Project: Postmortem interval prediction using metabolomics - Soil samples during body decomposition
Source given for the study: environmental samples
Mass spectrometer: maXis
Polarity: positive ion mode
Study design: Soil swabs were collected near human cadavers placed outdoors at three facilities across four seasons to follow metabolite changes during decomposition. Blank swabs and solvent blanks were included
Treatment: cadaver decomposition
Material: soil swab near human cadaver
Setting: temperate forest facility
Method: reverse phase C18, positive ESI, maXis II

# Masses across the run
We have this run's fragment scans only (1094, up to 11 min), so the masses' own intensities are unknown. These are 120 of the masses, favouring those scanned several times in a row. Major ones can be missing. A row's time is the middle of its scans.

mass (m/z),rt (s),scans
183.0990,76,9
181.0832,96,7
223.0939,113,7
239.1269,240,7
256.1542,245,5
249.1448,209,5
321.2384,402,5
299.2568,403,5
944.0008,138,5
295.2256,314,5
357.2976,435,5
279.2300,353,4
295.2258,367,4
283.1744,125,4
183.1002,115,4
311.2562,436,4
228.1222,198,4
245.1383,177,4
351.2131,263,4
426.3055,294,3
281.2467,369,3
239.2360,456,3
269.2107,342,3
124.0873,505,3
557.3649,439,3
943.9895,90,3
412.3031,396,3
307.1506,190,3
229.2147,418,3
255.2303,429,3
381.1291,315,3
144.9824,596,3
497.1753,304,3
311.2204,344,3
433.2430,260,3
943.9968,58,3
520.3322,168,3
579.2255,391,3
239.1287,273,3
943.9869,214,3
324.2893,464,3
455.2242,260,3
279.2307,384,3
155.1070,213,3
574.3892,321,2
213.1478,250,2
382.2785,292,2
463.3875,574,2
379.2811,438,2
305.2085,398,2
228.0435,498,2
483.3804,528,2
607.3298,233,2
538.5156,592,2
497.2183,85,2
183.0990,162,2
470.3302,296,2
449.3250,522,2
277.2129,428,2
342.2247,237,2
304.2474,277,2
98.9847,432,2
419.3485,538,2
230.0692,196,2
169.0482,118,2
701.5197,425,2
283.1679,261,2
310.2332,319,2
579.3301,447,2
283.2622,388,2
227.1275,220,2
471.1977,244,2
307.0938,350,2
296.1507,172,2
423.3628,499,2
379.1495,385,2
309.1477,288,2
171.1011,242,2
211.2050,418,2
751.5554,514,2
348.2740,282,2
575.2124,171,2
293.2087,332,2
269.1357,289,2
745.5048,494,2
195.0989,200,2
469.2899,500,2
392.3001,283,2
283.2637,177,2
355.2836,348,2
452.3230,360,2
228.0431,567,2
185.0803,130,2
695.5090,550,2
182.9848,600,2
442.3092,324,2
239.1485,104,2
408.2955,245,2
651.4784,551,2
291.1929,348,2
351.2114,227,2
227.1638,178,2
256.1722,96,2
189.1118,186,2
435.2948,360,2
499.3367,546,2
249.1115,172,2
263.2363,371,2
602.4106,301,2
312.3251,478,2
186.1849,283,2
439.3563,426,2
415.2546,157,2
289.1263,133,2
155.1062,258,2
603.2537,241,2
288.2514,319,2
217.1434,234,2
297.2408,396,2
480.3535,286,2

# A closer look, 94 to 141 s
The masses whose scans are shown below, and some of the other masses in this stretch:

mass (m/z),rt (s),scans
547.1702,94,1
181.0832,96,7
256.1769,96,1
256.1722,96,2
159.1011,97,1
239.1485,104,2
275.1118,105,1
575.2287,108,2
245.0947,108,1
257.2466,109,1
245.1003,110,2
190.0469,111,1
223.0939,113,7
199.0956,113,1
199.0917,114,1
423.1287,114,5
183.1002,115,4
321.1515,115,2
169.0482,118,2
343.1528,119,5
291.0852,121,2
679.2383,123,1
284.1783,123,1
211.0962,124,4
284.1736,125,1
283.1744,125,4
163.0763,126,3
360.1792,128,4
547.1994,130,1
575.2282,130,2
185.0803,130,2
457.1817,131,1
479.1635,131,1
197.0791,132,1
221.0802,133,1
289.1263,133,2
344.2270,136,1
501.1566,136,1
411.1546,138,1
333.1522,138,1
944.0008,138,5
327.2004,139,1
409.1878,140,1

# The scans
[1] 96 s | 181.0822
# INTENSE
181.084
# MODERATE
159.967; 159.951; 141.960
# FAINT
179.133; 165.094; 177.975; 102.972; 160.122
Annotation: Best ion formula, uncertain: C8H14NaO3+. Another ion of the same compound would help confirm this.

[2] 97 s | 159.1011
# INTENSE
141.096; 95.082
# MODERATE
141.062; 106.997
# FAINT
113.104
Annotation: C8H15O3+; most likely C8H14O3 as [M+H]+. No structure assigned. Some main peaks are unassigned, so the spectrum may be mixed.

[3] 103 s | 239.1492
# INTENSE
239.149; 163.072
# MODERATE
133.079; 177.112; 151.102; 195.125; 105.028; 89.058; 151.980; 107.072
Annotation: Best ion formula, uncertain: C10H23O6+. The call may need more than this one scan.

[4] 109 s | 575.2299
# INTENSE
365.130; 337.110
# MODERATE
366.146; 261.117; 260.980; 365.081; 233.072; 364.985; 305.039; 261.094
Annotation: Best ion formula, uncertain: C31H36NaO9+. This scan alone may not settle the call. Some main peaks are unassigned, so the spectrum may be mixed.

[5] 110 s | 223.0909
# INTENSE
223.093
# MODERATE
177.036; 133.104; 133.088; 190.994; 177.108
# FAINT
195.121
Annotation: Best ion formula, uncertain: C10H16NaO4+. This scan alone may not settle the call.

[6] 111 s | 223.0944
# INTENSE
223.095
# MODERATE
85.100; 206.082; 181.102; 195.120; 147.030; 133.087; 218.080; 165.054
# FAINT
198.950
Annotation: Best ion formula, uncertain: C10H16NaO4+. This scan alone may not settle the call.

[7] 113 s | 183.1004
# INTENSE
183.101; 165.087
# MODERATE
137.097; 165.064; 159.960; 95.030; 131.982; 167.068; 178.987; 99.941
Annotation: Ion formula C10H15O3+; adduct and structure open. This scan alone may not settle the call.

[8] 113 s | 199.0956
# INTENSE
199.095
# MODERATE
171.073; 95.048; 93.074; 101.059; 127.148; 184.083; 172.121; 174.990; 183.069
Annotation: Best ion formula, uncertain: C10H15O4+. This scan alone may not settle the call.

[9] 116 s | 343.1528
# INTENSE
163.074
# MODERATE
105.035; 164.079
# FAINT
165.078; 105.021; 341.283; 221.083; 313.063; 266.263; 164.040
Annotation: [M+H]+ of C20H22O5; best candidate, uncertain: Di(propylene glycol) dibenzoate, CC(COCC(C)OC(=O)c1ccccc1)OC(=O)c1ccccc1. Confidence 0.54. Likely class: Benzene and substituted derivatives. This scan alone may not settle the call.
Fragment ions:
  221.083 C12H13O4+
  163.074 C10H11O2+
Possible structures for C20H22O5 [M+H]+ (probability):
  Di(propylene glycol) dibenzoate, CC(COCC(C)OC(=O)c1ccccc1)OC(=O)c1ccccc1 (54%)
  2-(2-benzoyloxypropoxy)propyl benzoate, CC(COC(=O)c1ccccc1)OCC(C)OC(=O)c1ccccc1 (18%)
  3-(3-benzoyloxypropoxy)propyl benzoate, O=C(OCCCOCCCOC(=O)c1ccccc1)c1ccccc1 (6%)
  2-(1-benzoyloxypropan-2-yloxy)propyl benzoate, CC(COC(=O)c1ccccc1)OC(C)COC(=O)c1ccccc1 (6%)
  other (16%)

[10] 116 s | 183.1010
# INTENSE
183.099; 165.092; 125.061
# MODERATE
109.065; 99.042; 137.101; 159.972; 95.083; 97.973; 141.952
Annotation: Formula candidates: C10H15O3+ 0.91. The first would be C10H14O3 as [M+H]+. If C10H15O3+: peaks explained: 165.092 C10H13O2+, 125.061 C7H9O2+, 109.065 C7H9O+, 99.042 C5H7O2+. Precursor loses H2O to 165.092.

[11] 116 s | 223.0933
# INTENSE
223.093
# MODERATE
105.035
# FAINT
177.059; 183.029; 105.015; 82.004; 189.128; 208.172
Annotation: Best ion formula, uncertain: C10H16NaO4+. This scan alone may not settle the call.

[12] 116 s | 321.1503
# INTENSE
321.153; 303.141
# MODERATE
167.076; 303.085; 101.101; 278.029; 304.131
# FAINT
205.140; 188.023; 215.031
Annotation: Precursor loses H2O to 303.141.

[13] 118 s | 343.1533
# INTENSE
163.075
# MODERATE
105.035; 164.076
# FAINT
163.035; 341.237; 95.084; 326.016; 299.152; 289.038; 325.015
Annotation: [M+H]+ of C20H22O5; probably Di(propylene glycol) dibenzoate, CC(COCC(C)OC(=O)c1ccccc1)OC(=O)c1ccccc1 or a near isomer. Confidence 0.79. Likely class: Benzene and substituted derivatives. This scan alone may not settle the call.
Fragment ions:
  163.075 C10H11O2+
  105.035 C7H5O+
Possible structures for C20H22O5 [M+H]+ (probability):
  Di(propylene glycol) dibenzoate, CC(COCC(C)OC(=O)c1ccccc1)OC(=O)c1ccccc1 (39%)
  2-(2-benzoyloxypropoxy)propyl benzoate, CC(COC(=O)c1ccccc1)OCC(C)OC(=O)c1ccccc1 (9%)
  3-(3-benzoyloxypropoxy)propyl benzoate, O=C(OCCCOCCCOC(=O)c1ccccc1)c1ccccc1 (8%)
  2-(1-benzoyloxypropan-2-yloxy)propyl benzoate, CC(COC(=O)c1ccccc1)OC(C)COC(=O)c1ccccc1 (7%)
  other (37%)

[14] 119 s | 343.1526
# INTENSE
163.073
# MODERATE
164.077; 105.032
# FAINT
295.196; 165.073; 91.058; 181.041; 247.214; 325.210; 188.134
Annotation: Best ion formula, uncertain: C20H23O5+. This scan alone may not settle the call. Some main peaks are unassigned, so the spectrum may be mixed.

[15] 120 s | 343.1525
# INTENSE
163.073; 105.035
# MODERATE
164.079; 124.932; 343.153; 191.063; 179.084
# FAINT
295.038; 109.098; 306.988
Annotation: Ion formula C20H23O5+; adduct and structure open. This scan alone may not settle the call. Some main peaks are unassigned, so the spectrum may be mixed.

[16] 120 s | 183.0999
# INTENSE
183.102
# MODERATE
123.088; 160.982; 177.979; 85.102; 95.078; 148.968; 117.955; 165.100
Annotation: Best ion formula, uncertain: C10H15O3+. This scan alone may not settle the call.

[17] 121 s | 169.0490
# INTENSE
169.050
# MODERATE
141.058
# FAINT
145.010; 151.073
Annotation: Best ion formula, uncertain: C8H9O4+.

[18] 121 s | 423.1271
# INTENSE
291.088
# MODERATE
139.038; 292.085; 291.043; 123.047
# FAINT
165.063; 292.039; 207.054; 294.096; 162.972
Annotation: Tentatively Oc1ccc(C2Oc3cc(OC4OCC(O)C(O)C4O)cc(O)c3CC2O)cc1O or a related isomer (C20H22O10, [M+H]+). Confidence 0.58. Likely class: Flavonoids.
Fragment ions:
  291.088 C15H15O6+
  139.038 C7H7O3+
Possible structures for C20H22O10 [M+H]+ (probability):
  Oc1ccc(C2Oc3cc(OC4OCC(O)C(O)C4O)cc(O)c3CC2O)cc1O (31%)
  OCC1OC(Oc2cc(O)c3c(c2)OC(c2ccc(O)c(O)c2)C(O)C3)C(O)C1O (7%)
  Oc1cc(O)c2c(c1)OC(c1ccc(O)c(O)c1)C(OC1OCC(O)C(O)C1O)C2 (4%)
  other (58%)

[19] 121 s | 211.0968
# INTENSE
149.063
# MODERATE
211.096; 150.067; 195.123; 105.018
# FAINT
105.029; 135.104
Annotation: Ion formula C11H15O4+; adduct and structure open. This scan alone may not settle the call. Some main peaks are unassigned, so the spectrum may be mixed.

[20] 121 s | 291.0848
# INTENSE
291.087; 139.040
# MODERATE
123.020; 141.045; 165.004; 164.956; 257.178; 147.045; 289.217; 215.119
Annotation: Ion formula C15H15O6+; adduct and structure open. This scan alone may not settle the call.

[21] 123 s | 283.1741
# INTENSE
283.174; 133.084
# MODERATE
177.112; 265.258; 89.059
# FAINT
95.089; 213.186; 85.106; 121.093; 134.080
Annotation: [M+H]+ of C12H26O7; best candidate, uncertain: Hexaethylene glycol, OCCOCCOCCOCCOCCOCCO.

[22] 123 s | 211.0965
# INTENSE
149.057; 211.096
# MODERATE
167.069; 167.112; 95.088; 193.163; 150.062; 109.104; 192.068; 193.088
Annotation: Best ion formula, uncertain: C11H15O4+. Some main peaks are unassigned, so the spectrum may be mixed.

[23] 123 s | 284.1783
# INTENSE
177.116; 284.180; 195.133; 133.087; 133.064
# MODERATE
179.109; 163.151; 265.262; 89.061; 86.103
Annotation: Best ion formula, uncertain: C12H27O7+. The selected precursor is its M+1 isotope peak.

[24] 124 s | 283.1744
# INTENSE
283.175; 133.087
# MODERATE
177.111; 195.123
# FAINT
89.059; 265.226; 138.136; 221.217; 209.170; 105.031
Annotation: [M+H]+ of C12H26O7; best candidate, uncertain: Hexaethylene glycol, OCCOCCOCCOCCOCCOCCO.

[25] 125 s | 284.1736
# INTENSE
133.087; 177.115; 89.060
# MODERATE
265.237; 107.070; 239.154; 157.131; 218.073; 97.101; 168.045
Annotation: Precursor loses CH3NO to 239.154. Low-mass fragments fit 107.070 C4H11O3+, 97.101 C7H13+, 89.060 C4H9O2+. Possible markers: 89.060 (polyethylene glycol unit).

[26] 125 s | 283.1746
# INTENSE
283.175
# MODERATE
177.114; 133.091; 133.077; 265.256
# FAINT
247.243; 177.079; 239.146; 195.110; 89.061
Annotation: Best ion formula, uncertain: C12H27O7+. This scan alone may not settle the call.

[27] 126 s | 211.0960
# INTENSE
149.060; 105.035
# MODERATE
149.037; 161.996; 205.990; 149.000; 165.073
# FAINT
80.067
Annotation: [M+H]+ of C11H14O4; best candidate, uncertain: 2-(2-Hydroxyethoxy)ethyl benzoate, O=C(OCCOCCO)c1ccccc1. Confidence 0.57.
Fragment ions:
  149.060 C9H9O2+ (C2H6O2 lost)
  105.035 C7H5O+
Possible structures for C11H14O4 [M+H]+ (probability):
  2-(2-Hydroxyethoxy)ethyl benzoate, O=C(OCCOCCO)c1ccccc1 (57%)
  other (43%)

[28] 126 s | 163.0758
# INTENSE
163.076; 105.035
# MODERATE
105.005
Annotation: Ion formula C10H11O2+; adduct and structure open. This scan alone may not settle the call. Confidence 0.98.
Fragment ions:
  163.076 C10H11O2+ (precursor)
  105.035 C7H5O+ (C3H6O lost)
Possible structures (probability):
  Benzoylacetone, CC(=O)CC(=O)c1ccccc1 as [M+H]+ (27%)
  Allyl benzoate, C=CCOC(=O)c1ccccc1 as [M+H]+ (18%)
  3-hydroxypropyl benzoate, O=C(OCCCO)c1ccccc1 as [M+H-H2O]+ (5%)
  other (50%)

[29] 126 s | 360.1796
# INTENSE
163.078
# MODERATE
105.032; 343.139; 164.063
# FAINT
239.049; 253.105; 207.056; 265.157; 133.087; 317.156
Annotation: Ion formula C20H26NO5+; adduct and structure open. This scan alone may not settle the call. Some main peaks are unassigned, so the spectrum may be mixed.

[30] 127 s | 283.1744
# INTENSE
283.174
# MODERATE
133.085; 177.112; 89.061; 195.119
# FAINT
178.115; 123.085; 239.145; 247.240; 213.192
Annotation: [M+H]+ of C12H26O7; best candidate, uncertain: Hexaethylene glycol, OCCOCCOCCOCCOCCOCCO. This scan alone may not settle the call. Confidence 0.53.
Fragment ions:
  283.174 C12H27O7+ (precursor)
  177.112 C8H17O4+
  133.085 C6H13O3+
  89.061 C4H9O2+
Possible structures for C12H26O7 [M+H]+ (probability):
  Hexaethylene glycol, OCCOCCOCCOCCOCCOCCO (53%)
  other (47%)

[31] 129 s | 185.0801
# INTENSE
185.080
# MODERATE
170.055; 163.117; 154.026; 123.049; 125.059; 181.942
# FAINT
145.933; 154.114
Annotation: Ion formula C9H13O4+; adduct and structure open. This scan alone may not settle the call.

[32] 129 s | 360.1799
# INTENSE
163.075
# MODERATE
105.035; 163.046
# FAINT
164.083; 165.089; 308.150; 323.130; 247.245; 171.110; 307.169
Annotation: [M+NH4]+ of C20H22O5; best candidate, uncertain: Di(propylene glycol) dibenzoate, CC(COCC(C)OC(=O)c1ccccc1)OC(=O)c1ccccc1. Confidence 0.60. Likely class: Benzene and substituted derivatives.
Fragment ions:
  308.150 C16H22NO5+ (C4H4 lost)
  163.075 C10H11O2+
  105.035 C7H5O+
Possible structures for C20H22O5 [M+NH4]+ (probability):
  Di(propylene glycol) dibenzoate, CC(COCC(C)OC(=O)c1ccccc1)OC(=O)c1ccccc1 (60%)
  2-(2-benzoyloxypropoxy)propyl benzoate, CC(COC(=O)c1ccccc1)OCC(C)OC(=O)c1ccccc1 (14%)
  2-(1-benzoyloxypropan-2-yloxy)propyl benzoate, CC(COC(=O)c1ccccc1)OC(C)COC(=O)c1ccccc1 (6%)
  3-(3-benzoyloxypropoxy)propyl benzoate, O=C(OCCCOCCCOC(=O)c1ccccc1)c1ccccc1 (4%)
  other (16%)

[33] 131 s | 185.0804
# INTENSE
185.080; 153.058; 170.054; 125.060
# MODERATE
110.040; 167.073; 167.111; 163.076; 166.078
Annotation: C9H13O4+; most likely C9H12O4 as [M+H]+. No structure assigned.

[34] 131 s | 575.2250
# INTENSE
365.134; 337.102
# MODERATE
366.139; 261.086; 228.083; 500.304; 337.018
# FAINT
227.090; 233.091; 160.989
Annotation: C31H36NaO9+; most likely C31H36O9 as [M+Na]+. No structure assigned. This scan alone may not settle the call. Confidence 0.74.
Fragment ions:
  365.134 C20H22NaO5+
  337.102 C18H18NaO5+
  261.086 C16H14NaO2+
  233.091 C15H14NaO+

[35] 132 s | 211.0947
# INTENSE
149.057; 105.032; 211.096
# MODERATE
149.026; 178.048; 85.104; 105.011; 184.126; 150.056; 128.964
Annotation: Best ion formula, uncertain: C11H15O4+. Some main peaks are unassigned, so the spectrum may be mixed.

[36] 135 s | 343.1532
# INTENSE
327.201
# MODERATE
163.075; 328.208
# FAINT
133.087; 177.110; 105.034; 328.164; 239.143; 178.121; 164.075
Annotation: Ion formula C20H23O5+; adduct and structure open. Some main peaks are unassigned, so the spectrum may be mixed.

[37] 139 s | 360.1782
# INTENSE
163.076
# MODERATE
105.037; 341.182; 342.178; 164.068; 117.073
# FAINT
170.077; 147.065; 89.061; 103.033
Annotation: [M+NH4]+ of C20H22O5; best candidate, uncertain: Di(propylene glycol) dibenzoate, CC(COCC(C)OC(=O)c1ccccc1)OC(=O)c1ccccc1. Confidence 0.56. Likely class: Benzene and substituted derivatives. This scan alone may not settle the call.
Fragment ions:
  163.076 C10H11O2+
  147.065 C6H11O4+
Possible structures for C20H22O5 [M+NH4]+ (probability):
  Di(propylene glycol) dibenzoate, CC(COCC(C)OC(=O)c1ccccc1)OC(=O)c1ccccc1 (56%)
  2-(2-benzoyloxypropoxy)propyl benzoate, CC(COC(=O)c1ccccc1)OCC(C)OC(=O)c1ccccc1 (10%)
  2-(1-benzoyloxypropan-2-yloxy)propyl benzoate, CC(COC(=O)c1ccccc1)OC(C)COC(=O)c1ccccc1 (5%)
  3-(3-benzoyloxypropoxy)propyl benzoate, O=C(OCCCOCCCOC(=O)c1ccccc1)c1ccccc1 (4%)
  other (25%)

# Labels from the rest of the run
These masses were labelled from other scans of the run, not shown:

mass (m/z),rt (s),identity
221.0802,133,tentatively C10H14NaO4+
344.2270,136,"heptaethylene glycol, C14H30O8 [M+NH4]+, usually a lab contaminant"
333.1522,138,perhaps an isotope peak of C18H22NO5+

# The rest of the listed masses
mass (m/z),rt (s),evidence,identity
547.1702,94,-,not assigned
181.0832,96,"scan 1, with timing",probably [M+Na]+ of the molecule that gives 159.1011 (C8H14O3)
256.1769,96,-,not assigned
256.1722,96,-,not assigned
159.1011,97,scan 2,probably C8H14O3 [M+H]+ (the spectrum may be mixed)
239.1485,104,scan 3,"tentatively C10H23O6+, in a PEG-type series, so probably a contaminant"
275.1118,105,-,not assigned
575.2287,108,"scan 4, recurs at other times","tentatively C31H36NaO9+ (the spectrum may be mixed) (perhaps background, or a peak's tail)"
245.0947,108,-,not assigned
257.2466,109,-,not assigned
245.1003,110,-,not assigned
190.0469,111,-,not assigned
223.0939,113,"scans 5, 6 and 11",tentatively C10H16NaO4+
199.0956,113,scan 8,tentatively C10H15O4+
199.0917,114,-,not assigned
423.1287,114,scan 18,"tentatively Oc1ccc(C2Oc3cc(OC4OCC(O)C(O)C4O)cc(O)c3CC2O)cc1O or an isomer, C20H22O10 [M+H]+"
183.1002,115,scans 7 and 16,probably C10H15O3+
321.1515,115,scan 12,not assigned
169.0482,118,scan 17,tentatively C8H9O4+
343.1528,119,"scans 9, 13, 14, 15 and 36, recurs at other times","likely Di(propylene glycol) dibenzoate or an isomer, C20H22O5 [M+H]+, usually a lab contaminant (perhaps background, or a peak's tail)"
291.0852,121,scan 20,probably C15H15O6+
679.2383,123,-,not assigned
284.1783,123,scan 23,perhaps an isotope peak of C12H27O7+
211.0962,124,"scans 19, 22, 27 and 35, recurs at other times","tentatively 2-(2-Hydroxyethoxy)ethyl benzoate, C11H14O4 [M+H]+, usually a lab contaminant (perhaps background, or a peak's tail)"
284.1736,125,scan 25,not assigned
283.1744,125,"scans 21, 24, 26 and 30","tentatively Hexaethylene glycol, C12H26O7 [M+H]+, usually a lab contaminant"
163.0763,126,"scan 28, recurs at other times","probably C10H11O2+ (perhaps background, or a peak's tail)"
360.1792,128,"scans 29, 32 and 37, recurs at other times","tentatively Di(propylene glycol) dibenzoate, C20H22O5 [M+NH4]+, usually a lab contaminant (perhaps background, or a peak's tail)"
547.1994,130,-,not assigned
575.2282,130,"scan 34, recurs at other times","probably C31H36O9 [M+Na]+ (perhaps background, or a peak's tail)"
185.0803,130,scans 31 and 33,probably C9H12O4 [M+H]+
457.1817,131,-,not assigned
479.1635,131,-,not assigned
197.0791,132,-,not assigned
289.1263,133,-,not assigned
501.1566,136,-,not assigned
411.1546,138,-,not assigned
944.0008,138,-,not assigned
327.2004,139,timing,"probably [M+H]+ of the molecule that gives 344.2270 (heptaethylene glycol), usually a lab contaminant"
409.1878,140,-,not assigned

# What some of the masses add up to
- At 97 s, 2 masses probably come from one molecule, C8H14O3: 159.1011 [M+H]+ and 181.0832 [M+Na]+.
- At 136 s, 2 masses probably come from one molecule, heptaethylene glycol (C14H30O8), usually a lab contaminant: 344.2270 [M+NH4]+ and 327.2004 [M+H]+.